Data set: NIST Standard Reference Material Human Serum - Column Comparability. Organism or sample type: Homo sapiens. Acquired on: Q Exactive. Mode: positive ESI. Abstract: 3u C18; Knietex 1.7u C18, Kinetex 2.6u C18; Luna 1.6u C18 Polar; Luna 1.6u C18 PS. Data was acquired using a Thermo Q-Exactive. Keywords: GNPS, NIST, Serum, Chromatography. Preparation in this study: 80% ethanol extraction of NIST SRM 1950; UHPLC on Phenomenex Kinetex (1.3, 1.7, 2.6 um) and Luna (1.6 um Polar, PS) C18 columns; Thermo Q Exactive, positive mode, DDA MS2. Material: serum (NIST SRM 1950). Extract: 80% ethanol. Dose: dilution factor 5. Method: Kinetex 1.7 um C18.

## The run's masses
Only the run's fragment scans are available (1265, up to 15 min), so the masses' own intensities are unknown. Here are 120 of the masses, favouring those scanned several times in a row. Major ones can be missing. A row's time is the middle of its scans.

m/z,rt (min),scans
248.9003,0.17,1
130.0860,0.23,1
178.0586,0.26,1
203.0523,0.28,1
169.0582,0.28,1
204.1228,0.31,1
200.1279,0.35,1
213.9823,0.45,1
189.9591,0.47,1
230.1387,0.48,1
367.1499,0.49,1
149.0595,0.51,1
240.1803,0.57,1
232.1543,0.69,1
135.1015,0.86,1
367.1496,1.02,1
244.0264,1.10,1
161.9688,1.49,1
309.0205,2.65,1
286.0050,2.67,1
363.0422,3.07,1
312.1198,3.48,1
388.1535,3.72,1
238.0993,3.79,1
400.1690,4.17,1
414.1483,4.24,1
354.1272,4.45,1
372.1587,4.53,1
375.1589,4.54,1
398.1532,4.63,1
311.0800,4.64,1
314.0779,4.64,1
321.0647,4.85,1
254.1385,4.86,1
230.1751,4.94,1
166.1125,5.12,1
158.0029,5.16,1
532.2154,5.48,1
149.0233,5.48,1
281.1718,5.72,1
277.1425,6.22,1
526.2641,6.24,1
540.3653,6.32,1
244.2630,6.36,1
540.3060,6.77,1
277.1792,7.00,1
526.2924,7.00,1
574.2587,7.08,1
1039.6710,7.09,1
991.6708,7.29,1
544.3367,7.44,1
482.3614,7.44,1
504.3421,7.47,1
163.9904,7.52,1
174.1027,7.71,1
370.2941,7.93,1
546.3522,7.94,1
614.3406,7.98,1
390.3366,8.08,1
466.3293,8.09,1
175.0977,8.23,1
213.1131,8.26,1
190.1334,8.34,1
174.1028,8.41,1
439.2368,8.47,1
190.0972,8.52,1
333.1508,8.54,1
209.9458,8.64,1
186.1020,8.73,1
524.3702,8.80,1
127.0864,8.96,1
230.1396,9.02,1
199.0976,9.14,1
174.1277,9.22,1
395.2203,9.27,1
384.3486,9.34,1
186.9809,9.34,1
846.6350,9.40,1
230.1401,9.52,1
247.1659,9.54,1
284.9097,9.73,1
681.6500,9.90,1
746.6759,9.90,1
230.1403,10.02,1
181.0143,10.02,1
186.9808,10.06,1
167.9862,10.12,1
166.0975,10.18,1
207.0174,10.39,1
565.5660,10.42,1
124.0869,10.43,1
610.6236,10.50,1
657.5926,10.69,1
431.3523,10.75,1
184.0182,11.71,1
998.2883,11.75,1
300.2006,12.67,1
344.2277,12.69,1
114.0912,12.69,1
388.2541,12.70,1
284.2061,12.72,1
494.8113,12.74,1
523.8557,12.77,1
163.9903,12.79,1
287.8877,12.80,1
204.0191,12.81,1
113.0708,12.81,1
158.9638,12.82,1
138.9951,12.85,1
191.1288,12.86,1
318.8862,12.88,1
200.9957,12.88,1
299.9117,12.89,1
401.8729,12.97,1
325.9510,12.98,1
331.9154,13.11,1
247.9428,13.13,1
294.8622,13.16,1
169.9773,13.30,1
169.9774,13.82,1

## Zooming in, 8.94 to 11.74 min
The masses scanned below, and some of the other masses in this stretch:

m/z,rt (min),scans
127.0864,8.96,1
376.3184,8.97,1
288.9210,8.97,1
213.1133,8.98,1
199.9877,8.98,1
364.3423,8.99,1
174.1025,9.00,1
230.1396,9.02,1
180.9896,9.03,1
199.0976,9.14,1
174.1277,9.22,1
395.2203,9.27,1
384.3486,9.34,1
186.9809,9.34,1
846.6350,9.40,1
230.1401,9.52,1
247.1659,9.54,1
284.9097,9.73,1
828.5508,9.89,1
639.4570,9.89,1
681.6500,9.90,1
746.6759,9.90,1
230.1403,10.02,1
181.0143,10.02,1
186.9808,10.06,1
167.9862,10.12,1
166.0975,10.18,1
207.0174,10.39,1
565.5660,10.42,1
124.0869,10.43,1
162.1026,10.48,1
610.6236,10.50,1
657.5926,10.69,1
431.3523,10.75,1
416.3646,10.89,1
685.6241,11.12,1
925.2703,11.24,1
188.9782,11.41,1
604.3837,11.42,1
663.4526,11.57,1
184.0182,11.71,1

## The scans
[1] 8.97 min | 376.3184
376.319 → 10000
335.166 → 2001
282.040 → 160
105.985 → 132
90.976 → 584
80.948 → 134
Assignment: Composition C22H43NNaO2+; not identified further. This ion alone may not settle the call.

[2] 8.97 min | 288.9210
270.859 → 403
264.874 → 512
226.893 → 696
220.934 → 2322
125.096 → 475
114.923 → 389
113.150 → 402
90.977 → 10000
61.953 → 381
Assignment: Reads as inorganic or metal-containing ion. Confidence 0.80.

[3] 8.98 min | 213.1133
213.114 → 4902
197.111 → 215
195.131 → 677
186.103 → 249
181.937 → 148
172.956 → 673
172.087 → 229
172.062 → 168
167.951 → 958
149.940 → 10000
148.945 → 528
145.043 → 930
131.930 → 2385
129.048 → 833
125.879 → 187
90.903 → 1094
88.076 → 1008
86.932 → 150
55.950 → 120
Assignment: Reads as inorganic or metal-containing ion. Confidence 0.80.

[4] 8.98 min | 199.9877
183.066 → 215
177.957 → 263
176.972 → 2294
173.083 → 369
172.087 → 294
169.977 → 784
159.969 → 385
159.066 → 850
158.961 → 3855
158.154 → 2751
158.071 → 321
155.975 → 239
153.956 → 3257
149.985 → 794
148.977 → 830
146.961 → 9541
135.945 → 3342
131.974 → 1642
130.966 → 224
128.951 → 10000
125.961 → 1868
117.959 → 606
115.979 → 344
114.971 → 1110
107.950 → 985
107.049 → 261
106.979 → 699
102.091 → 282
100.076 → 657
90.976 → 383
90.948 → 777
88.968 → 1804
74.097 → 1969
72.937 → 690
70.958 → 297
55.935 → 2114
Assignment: Reads as inorganic or metal-containing ion. Confidence 0.80.

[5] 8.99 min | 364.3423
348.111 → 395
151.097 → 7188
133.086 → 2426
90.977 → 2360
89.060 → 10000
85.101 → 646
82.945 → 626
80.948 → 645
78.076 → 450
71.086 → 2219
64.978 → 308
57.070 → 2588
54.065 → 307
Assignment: Ion C20H46NO4+, likely [M+NH4]+ of C20H42O4; structure open. Confidence 0.78. Likely class: Organooxygen compounds.
Structure candidates for C20H42O4 [M+NH4]+, most likely first:
- 2-[2-(2-tetradecoxyethoxy)ethoxy]ethanol, CCCCCCCCCCCCCCOCCOCCOCCO 0.51
- 2-[2-(2-tetradecan-2-yloxyethoxy)ethoxy]ethanol, CCCCCCCCCCCCC(C)OCCOCCOCCO 0.05
- something else 0.44
Fragment ions:
- 57.070: C4H9+
- 71.086: C5H11+
- 85.101: C6H13+
- 151.097: C6H15O4+

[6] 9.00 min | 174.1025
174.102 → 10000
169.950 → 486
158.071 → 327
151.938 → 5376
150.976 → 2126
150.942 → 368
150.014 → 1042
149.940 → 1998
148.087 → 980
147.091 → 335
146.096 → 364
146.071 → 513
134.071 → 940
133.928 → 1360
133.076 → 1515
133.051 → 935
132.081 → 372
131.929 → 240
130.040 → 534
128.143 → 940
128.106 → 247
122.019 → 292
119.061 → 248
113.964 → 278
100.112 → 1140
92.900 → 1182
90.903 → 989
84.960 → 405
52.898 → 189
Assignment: Tentative composition C10H12N3+. This ion alone may not settle the call.

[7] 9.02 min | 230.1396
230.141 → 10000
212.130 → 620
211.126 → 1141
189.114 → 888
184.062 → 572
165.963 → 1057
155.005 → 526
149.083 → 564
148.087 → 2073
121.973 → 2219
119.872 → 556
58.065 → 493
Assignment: Tentative composition C12H16N5+. A better scan would help confirm this.

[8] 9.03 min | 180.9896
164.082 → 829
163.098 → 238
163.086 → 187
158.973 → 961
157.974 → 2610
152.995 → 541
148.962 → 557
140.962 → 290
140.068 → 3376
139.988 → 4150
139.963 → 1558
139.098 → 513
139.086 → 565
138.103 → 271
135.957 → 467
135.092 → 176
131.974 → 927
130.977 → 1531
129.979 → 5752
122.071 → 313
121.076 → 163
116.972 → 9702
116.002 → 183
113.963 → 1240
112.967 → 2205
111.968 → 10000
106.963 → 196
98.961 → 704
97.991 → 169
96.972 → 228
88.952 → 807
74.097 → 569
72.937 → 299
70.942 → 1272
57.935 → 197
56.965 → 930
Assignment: Reads as inorganic or metal-containing ion. Confidence 0.80.

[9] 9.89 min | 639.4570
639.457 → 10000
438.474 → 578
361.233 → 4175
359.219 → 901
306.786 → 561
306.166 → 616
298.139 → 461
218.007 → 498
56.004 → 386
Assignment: Candidate ion formulas, none certain: C35H63N2O8+, score 0.19. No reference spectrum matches.

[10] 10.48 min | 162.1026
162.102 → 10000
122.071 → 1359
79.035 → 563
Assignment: Composition C9H12N3+; not identified further. A better scan would help confirm this. Confidence 0.98.
Structure candidates for C9H11N3 [M+H]+, most likely first:
- 2,5,7-trimethylpyrazolo[1,5-a]pyrimidine, Cc1cc(C)n2nc(C)cc2n1 0.12
- something else 0.88
Fragment ions:
- 122.071: C6H8N3+
- 162.102: C9H12N3+ precursor

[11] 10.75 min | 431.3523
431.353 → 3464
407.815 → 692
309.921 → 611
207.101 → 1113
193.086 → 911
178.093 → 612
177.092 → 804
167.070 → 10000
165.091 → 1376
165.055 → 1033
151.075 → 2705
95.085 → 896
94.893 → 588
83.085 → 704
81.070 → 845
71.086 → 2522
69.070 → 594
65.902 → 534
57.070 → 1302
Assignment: Tentative composition C28H47O3+. Confidence 0.68.
Structure candidates for C28H46O3 [M+H]+, most likely first:
- CC(=CCC1=C(O)C(C)=C(C)C(=O)C1=O)CCCC(C)CCCC(C)CCCC(C)C 0.28
- CC1=C(C)C2=C(CCC(C)(CCCC(C)CCCC(C)CCCC(C)C)O2)C(=O)C1=O 0.16
- COC1=C(CC=C(C)CCCC(C)CCCC(C)CCCC(C)C)C(=O)C(C)=CC1=O 0.04
- something else 0.52
Fragment ions:
- 57.070: C4H9+
- 69.070: C5H9+
- 71.086: C5H11+
- 81.070: C6H9+
- 83.085: C6H11+
- 95.085: C7H11+
- 151.075: C9H11O2+
- 165.055: C9H9O3+
- 165.091: C10H13O2+
- 167.070: C9H11O3+
- 177.092: C11H13O2+
- 193.086: C11H13O3+
- 207.101: C12H15O3+
- 431.353: C28H47O3+ precursor

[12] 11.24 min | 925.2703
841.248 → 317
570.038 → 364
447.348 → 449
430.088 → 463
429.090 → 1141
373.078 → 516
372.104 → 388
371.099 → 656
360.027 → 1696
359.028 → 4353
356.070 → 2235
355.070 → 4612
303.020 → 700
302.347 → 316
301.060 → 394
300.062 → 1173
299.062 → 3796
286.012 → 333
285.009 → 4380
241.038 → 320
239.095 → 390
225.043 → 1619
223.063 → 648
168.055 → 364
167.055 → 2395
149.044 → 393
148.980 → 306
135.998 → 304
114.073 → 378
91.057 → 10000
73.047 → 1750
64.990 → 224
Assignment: Reads as siloxane background ion. Confidence 0.95.

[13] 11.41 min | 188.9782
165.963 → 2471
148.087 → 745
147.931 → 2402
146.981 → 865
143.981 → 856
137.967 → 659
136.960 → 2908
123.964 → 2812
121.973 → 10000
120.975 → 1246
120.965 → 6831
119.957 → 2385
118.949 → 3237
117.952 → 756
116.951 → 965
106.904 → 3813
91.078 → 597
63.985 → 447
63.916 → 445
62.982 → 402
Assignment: Reads as inorganic or metal-containing ion. Confidence 0.80.

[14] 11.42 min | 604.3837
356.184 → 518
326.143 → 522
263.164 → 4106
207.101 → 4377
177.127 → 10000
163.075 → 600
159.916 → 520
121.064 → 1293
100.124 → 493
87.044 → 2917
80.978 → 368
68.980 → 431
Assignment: [M+NH4]+ of C34H50O8, probably Cc1cc(CCC(=O)OCCOCCOCCOC(=O)CCc2cc(C)c(O)c(C(C)(C)C)c2)cc(C(C)(C)C)c1O. Confidence 0.84. Likely class: Benzene and substituted derivatives.
Structure candidates for C34H50O8 [M+NH4]+, most likely first:
- Cc1cc(CCC(=O)OCCOCCOCCOC(=O)CCc2cc(C)c(O)c(C(C)(C)C)c2)cc(C(C)(C)C)c1O 0.84
- something else 0.16
Fragment ions:
- 87.044: C4H7O2+
- 121.064: C8H9O+
- 163.075: C10H11O2+
- 177.127: C12H17O+ from *Cc1cc(C)c(O)c(C(C)(C)C)c1
- 207.101: C12H15O3+
- 263.164: C16H23O3+ from *CCOC(=O)CCc1cc(C)c(O)c(C(C)(C)C)c1

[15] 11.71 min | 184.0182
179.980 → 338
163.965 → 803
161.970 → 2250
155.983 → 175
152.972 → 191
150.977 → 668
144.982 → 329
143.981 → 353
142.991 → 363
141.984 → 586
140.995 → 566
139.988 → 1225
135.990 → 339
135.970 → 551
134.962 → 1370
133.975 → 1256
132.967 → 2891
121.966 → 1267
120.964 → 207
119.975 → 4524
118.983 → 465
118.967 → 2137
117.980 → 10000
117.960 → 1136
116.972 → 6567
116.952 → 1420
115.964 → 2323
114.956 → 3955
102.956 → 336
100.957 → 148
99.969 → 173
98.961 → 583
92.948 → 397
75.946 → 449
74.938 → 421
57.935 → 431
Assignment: Reads as inorganic or metal-containing ion. Confidence 0.80.

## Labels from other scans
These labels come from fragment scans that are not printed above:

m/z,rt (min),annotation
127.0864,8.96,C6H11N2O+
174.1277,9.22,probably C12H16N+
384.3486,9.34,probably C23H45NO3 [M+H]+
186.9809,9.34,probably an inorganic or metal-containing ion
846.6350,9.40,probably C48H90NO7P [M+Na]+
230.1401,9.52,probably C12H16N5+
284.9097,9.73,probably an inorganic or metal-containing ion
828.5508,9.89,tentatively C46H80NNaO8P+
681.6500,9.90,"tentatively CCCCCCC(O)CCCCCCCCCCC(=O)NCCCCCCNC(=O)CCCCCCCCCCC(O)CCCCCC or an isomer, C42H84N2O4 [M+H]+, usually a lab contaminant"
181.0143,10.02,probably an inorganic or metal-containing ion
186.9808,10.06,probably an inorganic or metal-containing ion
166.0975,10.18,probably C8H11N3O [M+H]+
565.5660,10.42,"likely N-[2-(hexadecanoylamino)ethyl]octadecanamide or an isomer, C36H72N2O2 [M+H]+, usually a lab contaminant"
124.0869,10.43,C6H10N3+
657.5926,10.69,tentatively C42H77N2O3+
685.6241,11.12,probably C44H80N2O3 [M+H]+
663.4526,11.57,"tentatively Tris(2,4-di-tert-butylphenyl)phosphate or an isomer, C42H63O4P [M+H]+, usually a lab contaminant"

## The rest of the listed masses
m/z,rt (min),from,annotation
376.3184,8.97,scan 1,probably C22H43NNaO2+
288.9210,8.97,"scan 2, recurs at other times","probably an inorganic or metal-containing ion (perhaps background, or a peak's tail)"
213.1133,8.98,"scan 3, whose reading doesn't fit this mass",unknown
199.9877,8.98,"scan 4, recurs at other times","probably an inorganic or metal-containing ion (perhaps background, or a peak's tail)"
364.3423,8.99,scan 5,probably C20H42O4 [M+NH4]+
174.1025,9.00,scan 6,tentatively C10H12N3+
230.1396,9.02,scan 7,tentatively C12H16N5+
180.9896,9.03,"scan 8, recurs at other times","probably an inorganic or metal-containing ion (perhaps background, or a peak's tail)"
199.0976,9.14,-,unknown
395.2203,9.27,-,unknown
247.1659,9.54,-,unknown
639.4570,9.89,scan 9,unknown
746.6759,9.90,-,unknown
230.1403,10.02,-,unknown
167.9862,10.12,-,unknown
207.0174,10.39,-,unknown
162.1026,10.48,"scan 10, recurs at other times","probably C9H12N3+ (perhaps background, or a peak's tail)"
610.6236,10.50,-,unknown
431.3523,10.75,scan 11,tentatively C28H47O3+
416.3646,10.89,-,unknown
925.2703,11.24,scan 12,probably a siloxane background ion
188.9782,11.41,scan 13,probably an inorganic or metal-containing ion
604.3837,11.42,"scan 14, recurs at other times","likely Cc1cc(CCC(=O)OCCOCCOCCOC(=O)CCc2cc(C)c(O)c(C(C)(C)C)c2)cc(C(C)(C)C)c1O, C34H50O8 [M+NH4]+, usually a lab contaminant (perhaps background, or a peak's tail)"
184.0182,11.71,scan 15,probably an inorganic or metal-containing ion